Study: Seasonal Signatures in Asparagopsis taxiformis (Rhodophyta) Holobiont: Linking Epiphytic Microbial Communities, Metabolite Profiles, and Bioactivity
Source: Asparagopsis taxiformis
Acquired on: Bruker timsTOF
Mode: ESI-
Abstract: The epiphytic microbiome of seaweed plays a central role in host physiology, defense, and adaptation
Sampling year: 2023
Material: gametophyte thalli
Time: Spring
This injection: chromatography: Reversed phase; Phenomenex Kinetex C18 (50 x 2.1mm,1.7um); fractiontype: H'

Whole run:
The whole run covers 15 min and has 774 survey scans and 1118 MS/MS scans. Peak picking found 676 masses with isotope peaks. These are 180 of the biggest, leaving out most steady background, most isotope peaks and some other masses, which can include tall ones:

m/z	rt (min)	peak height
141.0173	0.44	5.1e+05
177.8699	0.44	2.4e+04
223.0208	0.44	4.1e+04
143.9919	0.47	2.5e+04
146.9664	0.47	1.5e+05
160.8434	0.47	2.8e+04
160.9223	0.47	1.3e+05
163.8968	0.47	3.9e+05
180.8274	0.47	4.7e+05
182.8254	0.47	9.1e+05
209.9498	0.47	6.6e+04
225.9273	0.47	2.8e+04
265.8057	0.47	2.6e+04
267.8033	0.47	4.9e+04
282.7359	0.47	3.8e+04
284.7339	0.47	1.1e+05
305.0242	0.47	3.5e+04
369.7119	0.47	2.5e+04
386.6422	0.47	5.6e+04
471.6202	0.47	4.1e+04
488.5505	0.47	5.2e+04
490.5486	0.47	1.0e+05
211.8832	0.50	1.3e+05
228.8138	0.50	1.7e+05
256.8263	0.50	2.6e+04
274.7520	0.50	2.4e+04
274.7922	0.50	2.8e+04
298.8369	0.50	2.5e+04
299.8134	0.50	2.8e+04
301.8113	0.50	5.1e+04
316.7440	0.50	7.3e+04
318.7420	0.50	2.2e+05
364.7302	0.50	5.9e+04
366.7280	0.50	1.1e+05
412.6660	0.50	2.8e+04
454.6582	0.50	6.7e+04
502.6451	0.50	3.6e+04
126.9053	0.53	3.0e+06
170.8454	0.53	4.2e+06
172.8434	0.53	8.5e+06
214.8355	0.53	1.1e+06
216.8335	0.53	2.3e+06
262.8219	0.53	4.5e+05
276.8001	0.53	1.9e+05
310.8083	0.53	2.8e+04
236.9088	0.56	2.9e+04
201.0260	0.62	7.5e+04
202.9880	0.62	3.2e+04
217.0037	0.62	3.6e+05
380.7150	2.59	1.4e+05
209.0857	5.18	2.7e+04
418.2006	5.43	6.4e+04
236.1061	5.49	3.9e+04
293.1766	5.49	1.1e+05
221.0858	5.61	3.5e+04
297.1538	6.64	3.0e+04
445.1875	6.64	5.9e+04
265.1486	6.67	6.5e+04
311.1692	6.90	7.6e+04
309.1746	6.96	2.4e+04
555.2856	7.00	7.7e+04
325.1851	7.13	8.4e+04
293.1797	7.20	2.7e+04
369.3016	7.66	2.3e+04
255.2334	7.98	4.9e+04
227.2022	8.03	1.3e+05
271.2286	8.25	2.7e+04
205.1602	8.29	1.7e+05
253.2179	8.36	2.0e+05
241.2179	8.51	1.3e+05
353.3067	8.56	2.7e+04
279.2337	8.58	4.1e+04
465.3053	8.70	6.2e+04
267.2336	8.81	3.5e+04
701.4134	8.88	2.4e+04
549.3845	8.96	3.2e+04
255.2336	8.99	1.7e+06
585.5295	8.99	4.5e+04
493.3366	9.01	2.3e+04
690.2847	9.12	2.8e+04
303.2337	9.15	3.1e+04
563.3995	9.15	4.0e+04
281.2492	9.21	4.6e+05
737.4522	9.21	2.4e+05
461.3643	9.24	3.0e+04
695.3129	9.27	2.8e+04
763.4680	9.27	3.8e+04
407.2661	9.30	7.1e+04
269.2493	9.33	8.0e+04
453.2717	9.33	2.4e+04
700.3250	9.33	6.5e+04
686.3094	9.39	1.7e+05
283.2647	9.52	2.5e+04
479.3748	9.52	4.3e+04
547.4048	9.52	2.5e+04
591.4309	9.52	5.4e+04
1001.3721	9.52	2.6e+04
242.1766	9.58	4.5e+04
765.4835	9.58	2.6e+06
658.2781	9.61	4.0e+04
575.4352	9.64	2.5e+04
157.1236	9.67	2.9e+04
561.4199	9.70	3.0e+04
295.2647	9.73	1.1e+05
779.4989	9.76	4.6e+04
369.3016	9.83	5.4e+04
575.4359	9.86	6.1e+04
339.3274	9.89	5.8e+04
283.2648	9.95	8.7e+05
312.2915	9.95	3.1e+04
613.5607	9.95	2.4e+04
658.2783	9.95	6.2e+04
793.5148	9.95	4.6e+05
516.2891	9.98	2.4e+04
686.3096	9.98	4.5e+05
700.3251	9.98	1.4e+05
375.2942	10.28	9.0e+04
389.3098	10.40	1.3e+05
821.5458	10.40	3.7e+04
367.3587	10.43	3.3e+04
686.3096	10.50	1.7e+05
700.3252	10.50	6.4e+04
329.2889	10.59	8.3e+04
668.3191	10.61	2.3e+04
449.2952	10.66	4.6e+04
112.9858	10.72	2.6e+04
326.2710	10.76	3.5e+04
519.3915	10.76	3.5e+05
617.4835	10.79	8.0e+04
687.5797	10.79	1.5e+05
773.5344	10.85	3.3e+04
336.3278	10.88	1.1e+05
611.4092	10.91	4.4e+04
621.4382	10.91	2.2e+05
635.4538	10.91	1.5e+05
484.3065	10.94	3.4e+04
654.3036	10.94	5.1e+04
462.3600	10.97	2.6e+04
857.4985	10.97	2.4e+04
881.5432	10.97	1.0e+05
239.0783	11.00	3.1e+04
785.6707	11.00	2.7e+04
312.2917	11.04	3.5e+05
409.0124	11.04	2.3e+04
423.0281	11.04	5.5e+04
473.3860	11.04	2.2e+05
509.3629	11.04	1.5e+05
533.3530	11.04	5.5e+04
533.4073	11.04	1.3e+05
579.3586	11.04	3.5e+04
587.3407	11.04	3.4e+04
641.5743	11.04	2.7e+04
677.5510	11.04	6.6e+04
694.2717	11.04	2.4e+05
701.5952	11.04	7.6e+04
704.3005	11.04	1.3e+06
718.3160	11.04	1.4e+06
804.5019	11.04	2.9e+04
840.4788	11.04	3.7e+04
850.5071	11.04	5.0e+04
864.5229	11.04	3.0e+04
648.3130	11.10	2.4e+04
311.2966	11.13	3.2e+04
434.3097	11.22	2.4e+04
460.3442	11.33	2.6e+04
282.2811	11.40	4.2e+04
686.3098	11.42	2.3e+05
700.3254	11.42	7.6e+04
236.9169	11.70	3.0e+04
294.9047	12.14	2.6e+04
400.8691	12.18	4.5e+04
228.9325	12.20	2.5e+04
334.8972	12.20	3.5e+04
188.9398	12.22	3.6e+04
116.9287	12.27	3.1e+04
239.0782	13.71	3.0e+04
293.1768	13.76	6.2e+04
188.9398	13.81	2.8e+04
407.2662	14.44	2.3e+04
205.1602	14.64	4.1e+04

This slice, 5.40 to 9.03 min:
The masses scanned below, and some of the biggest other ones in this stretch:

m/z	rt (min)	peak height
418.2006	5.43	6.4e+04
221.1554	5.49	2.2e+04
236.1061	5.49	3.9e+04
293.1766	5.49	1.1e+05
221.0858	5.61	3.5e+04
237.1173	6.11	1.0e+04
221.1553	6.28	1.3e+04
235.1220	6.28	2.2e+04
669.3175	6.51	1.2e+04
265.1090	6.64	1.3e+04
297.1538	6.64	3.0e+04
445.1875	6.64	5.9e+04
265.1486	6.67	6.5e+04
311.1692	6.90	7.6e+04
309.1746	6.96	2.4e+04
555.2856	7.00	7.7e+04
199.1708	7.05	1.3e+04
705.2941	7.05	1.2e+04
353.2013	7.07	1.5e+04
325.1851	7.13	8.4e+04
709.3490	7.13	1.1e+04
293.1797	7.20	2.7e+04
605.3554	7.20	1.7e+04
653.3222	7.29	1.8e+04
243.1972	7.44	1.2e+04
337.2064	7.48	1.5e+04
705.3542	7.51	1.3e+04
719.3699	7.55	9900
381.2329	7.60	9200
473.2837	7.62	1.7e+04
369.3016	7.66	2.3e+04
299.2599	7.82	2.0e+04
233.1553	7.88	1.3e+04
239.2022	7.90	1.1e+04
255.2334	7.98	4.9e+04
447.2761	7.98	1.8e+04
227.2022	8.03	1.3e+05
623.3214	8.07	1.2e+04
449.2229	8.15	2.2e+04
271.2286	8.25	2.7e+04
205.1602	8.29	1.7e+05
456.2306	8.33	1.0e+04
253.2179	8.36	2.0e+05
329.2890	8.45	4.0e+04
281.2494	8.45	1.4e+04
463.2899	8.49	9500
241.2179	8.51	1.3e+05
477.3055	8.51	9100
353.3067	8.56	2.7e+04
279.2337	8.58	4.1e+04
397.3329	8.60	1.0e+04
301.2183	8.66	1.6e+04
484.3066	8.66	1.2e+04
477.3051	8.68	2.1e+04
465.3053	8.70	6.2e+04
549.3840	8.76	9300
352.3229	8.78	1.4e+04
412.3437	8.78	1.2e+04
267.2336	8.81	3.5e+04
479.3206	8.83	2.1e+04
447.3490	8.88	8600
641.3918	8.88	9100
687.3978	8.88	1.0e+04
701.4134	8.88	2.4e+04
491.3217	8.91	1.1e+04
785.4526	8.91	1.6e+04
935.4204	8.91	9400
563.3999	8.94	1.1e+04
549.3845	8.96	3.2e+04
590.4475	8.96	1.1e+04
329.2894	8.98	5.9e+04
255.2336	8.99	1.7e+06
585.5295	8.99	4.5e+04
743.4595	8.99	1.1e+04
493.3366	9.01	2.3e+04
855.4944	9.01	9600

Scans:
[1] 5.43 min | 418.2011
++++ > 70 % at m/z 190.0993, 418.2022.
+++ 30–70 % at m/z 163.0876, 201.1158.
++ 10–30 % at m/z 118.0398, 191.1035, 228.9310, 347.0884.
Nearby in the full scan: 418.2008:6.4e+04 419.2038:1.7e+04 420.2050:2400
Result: Ion formula probably C22H24N7O2-. A better scan would help confirm this.
Structure candidates for C22H25N7O2 [M-H]-, most likely first: Cn1cc(-c2[nH]c3cc(NC(=O)C(N)C4CCCCC4)cc4c3c2C=NNC4=O)cn1 (0.24) | Cc1n[nH]c(C)c1Cc1c(C(=O)N2CCC(c3ccnc4ccnn34)CC2)noc1C (0.03) | something else (0.73)
Peak assignments: m/z 418.2022 C22H24N7O2- (precursor) | m/z 201.1158 C13H15NO-• | m/z 190.0993 C10H12N3O- | m/z 163.0876 C9H11N2O-

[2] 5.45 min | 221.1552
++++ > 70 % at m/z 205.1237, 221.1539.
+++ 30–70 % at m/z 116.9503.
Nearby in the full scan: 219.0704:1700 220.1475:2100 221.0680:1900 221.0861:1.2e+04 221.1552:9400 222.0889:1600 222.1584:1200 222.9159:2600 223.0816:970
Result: Likely formula C14H22O2 ([M-H]-, ion C14H21O2-). A better scan would help confirm this. The spectrum may be mixed.
Structure candidates for C14H22O2 [M-H]-, most likely first: 2,5-Di-tert-butylhydroquinone, CC(C)(C)c1cc(O)c(C(C)(C)C)cc1O (0.28) | 2,6-Di-tert-butylhydroquinone, CC(C)(C)c1cc(O)cc(C(C)(C)C)c1O (0.08) | something else (0.64)
Peak assignments: m/z 221.1539 C14H21O2- (precursor) | m/z 205.1237 C13H17O2- (CH4 lost)

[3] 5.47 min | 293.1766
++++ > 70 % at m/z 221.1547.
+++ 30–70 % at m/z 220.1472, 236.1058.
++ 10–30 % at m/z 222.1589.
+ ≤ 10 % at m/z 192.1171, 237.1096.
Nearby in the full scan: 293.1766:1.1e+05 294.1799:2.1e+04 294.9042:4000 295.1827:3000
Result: [M-H]- of C17H26O4; a weak lead is CC(C)(C)C1=CC(O)(CCC(=O)O)C=C(C(C)(C)C)C1=O or something close to it.
Structure candidates for C17H26O4 [M-H]-, most likely first: CC(C)(C)C1=CC(O)(CCC(=O)O)C=C(C(C)(C)C)C1=O (0.44) | 2-(3,5-ditert-butyl-4-hydroxyphenoxy)propanoic acid, CC(Oc1cc(C(C)(C)C)c(O)c(C(C)(C)C)c1)C(=O)O (0.10) | something else (0.46)
Peak assignments: m/z 236.1058 C13H16O4-• | m/z 221.1547 C14H21O2- (C3H4O2 lost) | m/z 220.1472 C14H20O2-•

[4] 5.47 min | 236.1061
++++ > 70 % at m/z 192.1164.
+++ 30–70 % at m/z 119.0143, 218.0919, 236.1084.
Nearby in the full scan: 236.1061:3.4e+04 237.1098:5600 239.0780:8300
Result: Elutes with scan 3, which has this ion among its fragments, so it may be a piece broken off in the ion source. Without that clue: Ion formula probably C9H19NO4P-.
Structure candidates for C9H20NO4P [M-H]-, most likely first: 2-[[3-aminopropyl(hydroxy)phosphoryl]methyl]pentanoic acid, CCCC(CP(=O)(O)CCCN)C(=O)O (0.15) | something else (0.85)

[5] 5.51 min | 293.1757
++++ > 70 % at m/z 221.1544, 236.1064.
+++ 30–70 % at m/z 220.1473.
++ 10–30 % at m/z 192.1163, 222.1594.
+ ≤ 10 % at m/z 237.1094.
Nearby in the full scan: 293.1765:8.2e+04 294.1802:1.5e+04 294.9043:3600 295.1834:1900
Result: The ion is C17H25O4-.
Peak assignments: m/z 236.1064 C13H16O4-• | m/z 221.1544 C14H21O2- (C3H4O2 lost) | m/z 220.1473 C14H20O2-• | m/z 192.1163 C12H16O2-•

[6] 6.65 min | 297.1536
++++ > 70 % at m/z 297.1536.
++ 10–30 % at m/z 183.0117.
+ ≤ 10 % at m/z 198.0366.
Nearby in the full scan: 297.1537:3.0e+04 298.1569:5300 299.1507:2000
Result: Ion formula probably C16H25O3S-. Class: Benzene and substituted derivatives.
Peak assignments: m/z 297.1536 C16H25O3S- (precursor) | m/z 198.0366 C9H10O3S-• | m/z 183.0117 C8H7O3S- (C8H18 lost)

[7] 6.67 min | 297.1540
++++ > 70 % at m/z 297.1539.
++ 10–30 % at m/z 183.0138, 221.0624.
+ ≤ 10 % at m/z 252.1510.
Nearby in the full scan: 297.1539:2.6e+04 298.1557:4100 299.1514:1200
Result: The ion is C16H25O3S-. A better scan would help confirm this.

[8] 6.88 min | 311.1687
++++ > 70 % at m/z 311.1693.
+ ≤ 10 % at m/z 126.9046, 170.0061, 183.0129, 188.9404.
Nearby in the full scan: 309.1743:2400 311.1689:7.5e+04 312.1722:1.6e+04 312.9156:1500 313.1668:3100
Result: [M-H]- of C17H28O3S; a weak lead is 4-undecylbenzenesulfonic acid, CCCCCCCCCCCc1ccc(S(=O)(=O)O)cc1 or something close to it. Class: Benzene and substituted derivatives.
Peak assignments: m/z 311.1693 C17H27O3S- (precursor) | m/z 183.0129 C8H7O3S- (C9H20 lost)

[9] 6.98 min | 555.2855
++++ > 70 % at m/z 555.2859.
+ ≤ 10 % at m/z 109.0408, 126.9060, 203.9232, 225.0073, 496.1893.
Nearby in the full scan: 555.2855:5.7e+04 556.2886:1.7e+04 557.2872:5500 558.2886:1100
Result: A weak lead: SQMG 16:0, C25H48O11S, [M-H]-.

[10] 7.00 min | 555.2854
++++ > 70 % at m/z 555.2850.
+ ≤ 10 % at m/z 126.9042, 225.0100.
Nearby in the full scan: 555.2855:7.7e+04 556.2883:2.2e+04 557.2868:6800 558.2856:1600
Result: The ion is C25H47O11S-. A better scan would help confirm this.

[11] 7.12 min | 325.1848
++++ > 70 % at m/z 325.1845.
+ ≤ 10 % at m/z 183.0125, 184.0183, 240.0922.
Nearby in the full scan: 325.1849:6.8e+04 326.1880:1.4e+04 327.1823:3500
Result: Likely formula C18H30O3S ([M-H]-, ion C18H29O3S-).
Structure candidates for C18H30O3S [M-H]-, most likely first: 4-dodecan-3-ylbenzenesulfonic acid, CCCCCCCCCC(CC)c1ccc(S(=O)(=O)O)cc1 (0.28) | Dodecylbenzenesulfonic acid, CCCCCCCCCCCCc1ccc(S(=O)(=O)O)cc1 (0.09) | 2-dodecylbenzenesulfonic acid, CCCCCCCCCCCCc1ccccc1S(=O)(=O)O (0.07) | 4-(4,6,8-trimethylnonan-2-yl)benzenesulfonic acid, CC(C)CC(C)CC(C)CC(C)c1ccc(S(=O)(=O)O)cc1 (0.04) | something else (0.52)
Peak assignments: m/z 325.1845 C18H29O3S- (precursor) | m/z 183.0125 C8H7O3S- (C10H22 lost)

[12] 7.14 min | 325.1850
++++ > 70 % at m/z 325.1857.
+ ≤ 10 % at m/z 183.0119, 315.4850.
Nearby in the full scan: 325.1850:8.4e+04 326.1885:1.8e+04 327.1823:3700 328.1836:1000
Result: Likely formula C18H30O3S ([M-H]-, ion C18H29O3S-). Class: Benzene and substituted derivatives. A better scan would help confirm this.
Structure candidates for C18H30O3S [M-H]-, most likely first: 4-dodecan-3-ylbenzenesulfonic acid, CCCCCCCCCC(CC)c1ccc(S(=O)(=O)O)cc1 (0.17) | 4-dodecan-2-ylbenzenesulfonic acid, CCCCCCCCCCC(C)c1ccc(S(=O)(=O)O)cc1 (0.07) | Dodecylbenzenesulfonic acid, CCCCCCCCCCCCc1ccc(S(=O)(=O)O)cc1 (0.05) | something else (0.71)
Peak assignments: m/z 325.1857 C18H29O3S- (precursor) | m/z 183.0119 C8H7O3S- (C10H22 lost)

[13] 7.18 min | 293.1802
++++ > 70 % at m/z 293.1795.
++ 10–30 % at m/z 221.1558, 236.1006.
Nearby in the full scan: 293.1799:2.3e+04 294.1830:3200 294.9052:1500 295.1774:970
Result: The ion is C14H29O4S-. A better scan would help confirm this.

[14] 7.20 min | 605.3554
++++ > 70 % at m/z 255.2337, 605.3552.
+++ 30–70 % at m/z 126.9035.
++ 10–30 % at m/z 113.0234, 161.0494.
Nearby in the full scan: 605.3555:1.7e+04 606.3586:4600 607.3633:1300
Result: Ion formula probably C30H53O12-. A better scan would help confirm this.
Peak assignments: m/z 605.3552 C30H53O12- (precursor) | m/z 255.2337 C16H31O2-

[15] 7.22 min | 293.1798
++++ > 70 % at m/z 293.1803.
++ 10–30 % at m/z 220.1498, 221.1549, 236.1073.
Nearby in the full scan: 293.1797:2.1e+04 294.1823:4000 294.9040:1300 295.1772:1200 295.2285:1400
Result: The ion is C14H29O4S-. A better scan would help confirm this.
Structure candidates for C14H30O4S [M-H]-, most likely first: sodium-tetradecyl-sulfate, CCCCC(CC)CCC(CC(C)C)OS(=O)(=O)O (0.31) | Myristyl sulfate, CCCCCCCCCCCCCCOS(=O)(=O)O (0.05) | something else (0.64)
Peak assignments: m/z 293.1803 C14H29O4S- (precursor) | m/z 221.1549 C14H21O2-

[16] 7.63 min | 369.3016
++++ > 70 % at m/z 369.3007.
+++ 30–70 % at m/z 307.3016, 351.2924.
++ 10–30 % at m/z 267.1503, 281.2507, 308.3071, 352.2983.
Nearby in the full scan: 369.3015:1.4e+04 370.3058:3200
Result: The ion is C22H41O4-. A better scan would help confirm this.

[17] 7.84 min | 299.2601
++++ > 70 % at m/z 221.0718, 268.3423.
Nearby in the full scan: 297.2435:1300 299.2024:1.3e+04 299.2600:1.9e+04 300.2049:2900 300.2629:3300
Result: The ion is C18H35O3-. A better scan would help confirm this.

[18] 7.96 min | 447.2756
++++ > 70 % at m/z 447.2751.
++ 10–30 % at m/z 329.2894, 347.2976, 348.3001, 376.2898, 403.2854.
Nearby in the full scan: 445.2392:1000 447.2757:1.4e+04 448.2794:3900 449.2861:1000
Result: Ion formula probably C26H39O6-. A better scan would help confirm this.

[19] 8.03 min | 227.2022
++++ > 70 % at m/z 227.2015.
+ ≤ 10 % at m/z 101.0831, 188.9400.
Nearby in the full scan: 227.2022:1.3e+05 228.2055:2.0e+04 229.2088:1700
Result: The ion is C14H27O2-. A better scan would help confirm this.

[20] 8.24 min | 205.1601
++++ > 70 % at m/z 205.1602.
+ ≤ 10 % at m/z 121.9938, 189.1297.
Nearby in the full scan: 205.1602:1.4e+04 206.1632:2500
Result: The ion is C14H21O-. A better scan would help confirm this.

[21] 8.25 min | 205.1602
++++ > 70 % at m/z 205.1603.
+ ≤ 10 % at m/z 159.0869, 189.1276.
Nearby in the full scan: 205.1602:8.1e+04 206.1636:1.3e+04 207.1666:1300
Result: Likely formula C14H22O ([M-H]-, ion C14H21O-). A better scan would help confirm this.
Structure candidates for C14H22O [M-H]-, most likely first: 2,4-di-tert-Butylphenol, CC(C)(C)c1ccc(O)c(C(C)(C)C)c1 (0.39) | 2,6-Di-tert-butylphenol, CC(C)(C)c1cccc(C(C)(C)C)c1O (0.22) | 2,5-Di-tert-butylphenol, CC(C)(C)c1ccc(C(C)(C)C)c(O)c1 (0.13) | something else (0.26)
Peak assignments: m/z 205.1603 C14H21O- (precursor) | m/z 189.1276 C13H17O- (CH4 lost)

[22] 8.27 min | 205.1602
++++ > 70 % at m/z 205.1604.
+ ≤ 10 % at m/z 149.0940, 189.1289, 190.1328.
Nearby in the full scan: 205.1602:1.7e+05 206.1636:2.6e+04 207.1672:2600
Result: The ion is C14H21O-. A better scan would help confirm this.

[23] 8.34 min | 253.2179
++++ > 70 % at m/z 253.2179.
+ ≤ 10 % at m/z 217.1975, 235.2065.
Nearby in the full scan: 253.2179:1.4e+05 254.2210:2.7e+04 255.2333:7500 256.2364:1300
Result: Likely formula C16H30O2 ([M-H]-, ion C16H29O2-). Class: Fatty Acyls. A better scan would help confirm this.
Peak assignments: m/z 253.2179 C16H29O2- (precursor) | m/z 235.2065 C16H27O- (H2O lost)

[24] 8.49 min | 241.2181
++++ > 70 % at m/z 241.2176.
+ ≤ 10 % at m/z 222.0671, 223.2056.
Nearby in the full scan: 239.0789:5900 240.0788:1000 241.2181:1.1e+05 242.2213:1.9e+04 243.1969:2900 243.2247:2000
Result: Ion formula probably C15H29O2-. A better scan would help confirm this.

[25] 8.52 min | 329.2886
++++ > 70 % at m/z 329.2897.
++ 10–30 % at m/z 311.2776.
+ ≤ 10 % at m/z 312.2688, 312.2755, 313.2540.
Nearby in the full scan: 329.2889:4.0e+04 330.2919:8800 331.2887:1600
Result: Ion formula probably C20H41OS-. A better scan would help confirm this.

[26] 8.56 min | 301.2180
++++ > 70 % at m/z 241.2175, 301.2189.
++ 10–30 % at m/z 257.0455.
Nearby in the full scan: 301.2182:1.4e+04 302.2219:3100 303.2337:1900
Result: The ion is C20H29O2-. A better scan would help confirm this.

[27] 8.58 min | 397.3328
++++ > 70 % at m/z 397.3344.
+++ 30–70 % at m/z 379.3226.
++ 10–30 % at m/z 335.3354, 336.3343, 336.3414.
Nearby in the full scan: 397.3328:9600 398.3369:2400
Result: Likely formula C24H46O4 ([M-H]-, ion C24H45O4-).

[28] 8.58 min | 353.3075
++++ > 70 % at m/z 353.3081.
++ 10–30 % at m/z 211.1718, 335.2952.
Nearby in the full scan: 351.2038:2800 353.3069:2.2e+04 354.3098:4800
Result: Likely formula C22H42O3 ([M-H]-, ion C22H41O3-).
Structure candidates for C22H42O3 [M-H]-, most likely first: 12-(3-octyloxiran-2-yl)dodecanoic acid, CCCCCCCCC1OC1CCCCCCCCCCCC(=O)O (0.15) | 15-oxodocosanoic acid, CCCCCCCC(=O)CCCCCCCCCCCCCC(=O)O (0.05) | something else (0.80)
Peak assignments: m/z 353.3081 C22H41O3- (precursor) | m/z 335.2952 C22H39O2- (H2O lost)

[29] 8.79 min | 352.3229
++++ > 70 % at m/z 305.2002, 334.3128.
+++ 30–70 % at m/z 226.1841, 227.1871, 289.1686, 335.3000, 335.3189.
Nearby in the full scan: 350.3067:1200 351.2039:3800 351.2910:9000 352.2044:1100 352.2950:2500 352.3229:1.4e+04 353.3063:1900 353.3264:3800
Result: The ion is C22H42NO2-. A better scan would help confirm this.

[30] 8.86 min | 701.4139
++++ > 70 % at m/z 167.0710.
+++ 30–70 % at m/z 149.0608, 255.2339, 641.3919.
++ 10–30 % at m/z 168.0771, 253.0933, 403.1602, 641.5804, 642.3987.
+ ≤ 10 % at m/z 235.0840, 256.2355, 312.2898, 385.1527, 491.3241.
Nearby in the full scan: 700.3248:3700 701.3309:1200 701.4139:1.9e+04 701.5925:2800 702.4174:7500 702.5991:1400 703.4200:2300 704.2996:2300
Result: Likely formula C34H58O11 ([M+CH3COO]-, ion C36H61O13-).
Peak assignments: m/z 642.3987 C34H58O11-• | m/z 641.3919 C34H57O11- (C2H4O2 lost) | m/z 491.3241 C25H47O9- | m/z 403.1602 C18H27O10- | m/z 255.2339 C16H31O2- | m/z 253.0933 C9H17O8- | m/z 167.0710 C9H11O3- | m/z 149.0608 C9H9O2-

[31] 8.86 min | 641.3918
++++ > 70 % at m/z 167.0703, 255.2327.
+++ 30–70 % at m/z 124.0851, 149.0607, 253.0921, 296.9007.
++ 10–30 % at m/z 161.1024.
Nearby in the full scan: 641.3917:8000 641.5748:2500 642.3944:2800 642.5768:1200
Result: Appears at about the same time as scan 30, and the two masses fit one molecule, C34H58O11, as [M+CH3COO]- there and [M-H]- here. So this ion is probably C34H57O11-.
Peak assignments: m/z 255.2327 C16H31O2- | m/z 253.0921 C9H17O8- | m/z 149.0607 C9H9O2-

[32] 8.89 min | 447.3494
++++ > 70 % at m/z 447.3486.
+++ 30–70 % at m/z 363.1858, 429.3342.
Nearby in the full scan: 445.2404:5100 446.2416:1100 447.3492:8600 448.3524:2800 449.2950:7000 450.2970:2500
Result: The ion is C28H47O4-. A better scan would help confirm this.

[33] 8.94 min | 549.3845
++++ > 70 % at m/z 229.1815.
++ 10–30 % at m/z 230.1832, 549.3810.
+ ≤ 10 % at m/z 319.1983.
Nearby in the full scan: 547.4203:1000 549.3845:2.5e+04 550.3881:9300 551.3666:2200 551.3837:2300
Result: Tentative formulas, best first: C30H53N4O3S-, score 0.16.

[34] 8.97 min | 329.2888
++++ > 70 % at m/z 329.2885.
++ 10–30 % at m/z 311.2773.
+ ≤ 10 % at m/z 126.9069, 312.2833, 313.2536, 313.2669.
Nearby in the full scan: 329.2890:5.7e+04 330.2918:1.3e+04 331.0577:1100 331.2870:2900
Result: Ion formula probably C20H41OS-. A better scan would help confirm this.

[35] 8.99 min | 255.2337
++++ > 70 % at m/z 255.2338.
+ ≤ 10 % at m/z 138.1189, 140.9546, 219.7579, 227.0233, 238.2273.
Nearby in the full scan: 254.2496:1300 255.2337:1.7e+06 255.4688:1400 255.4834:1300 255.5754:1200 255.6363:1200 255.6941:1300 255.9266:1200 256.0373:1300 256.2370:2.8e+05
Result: Ion formula probably C16H31O2-.

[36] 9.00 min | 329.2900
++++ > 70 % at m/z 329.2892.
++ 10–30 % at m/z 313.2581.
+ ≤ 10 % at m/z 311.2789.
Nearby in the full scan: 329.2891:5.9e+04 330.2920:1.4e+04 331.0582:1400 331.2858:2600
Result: Ion formula probably C20H41OS-. A better scan would help confirm this.
Peak assignments: m/z 329.2892 C20H41OS- (precursor) | m/z 313.2581 C19H37OS- (CH4 lost) | m/z 311.2789 C20H39S- (H2O lost)

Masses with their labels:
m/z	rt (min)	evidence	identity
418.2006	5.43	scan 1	tentatively C22H24N7O2-
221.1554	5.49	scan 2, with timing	C14H21O2-, probably an in-source fragment of the molecule that gives 293.1766 (tentatively CC(C)(C)C1=CC(O)(CCC(=O)O)C=C(C(C)(C)C)C1=O or an isomer), usually a lab contaminant
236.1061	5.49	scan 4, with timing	C9H19NO4P-, probably an in-source fragment of the molecule that gives 293.1766 (tentatively CC(C)(C)C1=CC(O)(CCC(=O)O)C=C(C(C)(C)C)C1=O or an isomer), usually a lab contaminant
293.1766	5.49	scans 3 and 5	tentatively CC(C)(C)C1=CC(O)(CCC(=O)O)C=C(C(C)(C)C)C1=O or an isomer, C17H26O4 [M-H]-, usually a lab contaminant
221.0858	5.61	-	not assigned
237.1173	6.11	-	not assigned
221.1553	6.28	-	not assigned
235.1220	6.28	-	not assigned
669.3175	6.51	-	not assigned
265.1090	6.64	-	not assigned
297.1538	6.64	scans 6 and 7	tentatively C16H25O3S-
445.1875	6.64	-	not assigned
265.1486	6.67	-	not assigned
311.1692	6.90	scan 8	tentatively 4-undecylbenzenesulfonic acid or an isomer, C17H28O3S [M-H]-, usually a lab contaminant
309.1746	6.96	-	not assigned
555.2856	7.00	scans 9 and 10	tentatively SQMG 16:0, C25H48O11S [M-H]-
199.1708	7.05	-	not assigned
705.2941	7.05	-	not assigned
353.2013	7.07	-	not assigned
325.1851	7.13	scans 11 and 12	probably C18H30O3S [M-H]-
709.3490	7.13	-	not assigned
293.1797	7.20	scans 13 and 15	probably C14H29O4S-
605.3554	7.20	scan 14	tentatively C30H53O12-
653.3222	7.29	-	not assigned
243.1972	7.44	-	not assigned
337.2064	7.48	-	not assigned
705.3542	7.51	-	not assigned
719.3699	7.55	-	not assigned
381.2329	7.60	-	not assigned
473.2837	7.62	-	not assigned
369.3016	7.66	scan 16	probably C22H41O4-
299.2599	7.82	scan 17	probably C18H35O3-
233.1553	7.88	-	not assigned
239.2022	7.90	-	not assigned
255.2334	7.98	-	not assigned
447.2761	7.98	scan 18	tentatively C26H39O6-
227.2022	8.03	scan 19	probably C14H27O2-
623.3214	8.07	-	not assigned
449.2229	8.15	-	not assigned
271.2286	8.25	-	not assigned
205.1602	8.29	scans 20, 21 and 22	probably C14H22O [M-H]-
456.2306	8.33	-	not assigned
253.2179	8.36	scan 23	probably C16H30O2 [M-H]-
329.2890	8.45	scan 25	tentatively C20H41OS-
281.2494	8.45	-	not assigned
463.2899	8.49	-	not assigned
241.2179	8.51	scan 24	tentatively C15H29O2-
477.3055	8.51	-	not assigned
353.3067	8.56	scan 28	probably C22H42O3 [M-H]-
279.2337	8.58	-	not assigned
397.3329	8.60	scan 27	probably C24H46O4 [M-H]-
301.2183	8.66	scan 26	probably C20H29O2-
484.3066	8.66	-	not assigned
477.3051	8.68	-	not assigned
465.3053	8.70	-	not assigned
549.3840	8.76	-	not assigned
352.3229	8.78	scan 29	probably C22H42NO2-
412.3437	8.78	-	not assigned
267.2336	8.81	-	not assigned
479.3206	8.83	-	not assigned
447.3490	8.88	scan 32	probably C28H47O4-
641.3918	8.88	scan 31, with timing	probably [M-H]- of the molecule that gives 701.4134 (C34H58O11)
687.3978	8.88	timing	probably [M+HCOO]- of the molecule that gives 701.4134 (C34H58O11)
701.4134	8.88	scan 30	probably C34H58O11 [M+CH3COO]-
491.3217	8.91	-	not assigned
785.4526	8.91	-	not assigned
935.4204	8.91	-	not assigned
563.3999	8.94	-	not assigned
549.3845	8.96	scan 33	not assigned
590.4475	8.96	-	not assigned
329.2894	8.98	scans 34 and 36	tentatively C20H41OS-
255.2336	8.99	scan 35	tentatively C16H31O2-
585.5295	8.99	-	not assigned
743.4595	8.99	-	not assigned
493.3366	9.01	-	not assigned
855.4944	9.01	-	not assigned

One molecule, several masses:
- At 5.49 min, 3 masses probably come from one molecule, tentatively CC(C)(C)C1=CC(O)(CCC(=O)O)C=C(C(C)(C)C)C1=O or an isomer (C17H26O4), usually a lab contaminant: 293.1766 [M-H]-, 221.1554 fragment and 236.1061 fragment.
- At 8.88 min, 3 masses probably come from one molecule, C34H58O11: 701.4134 [M+CH3COO]-, 641.3918 [M-H]- and 687.3978 [M+HCOO]-.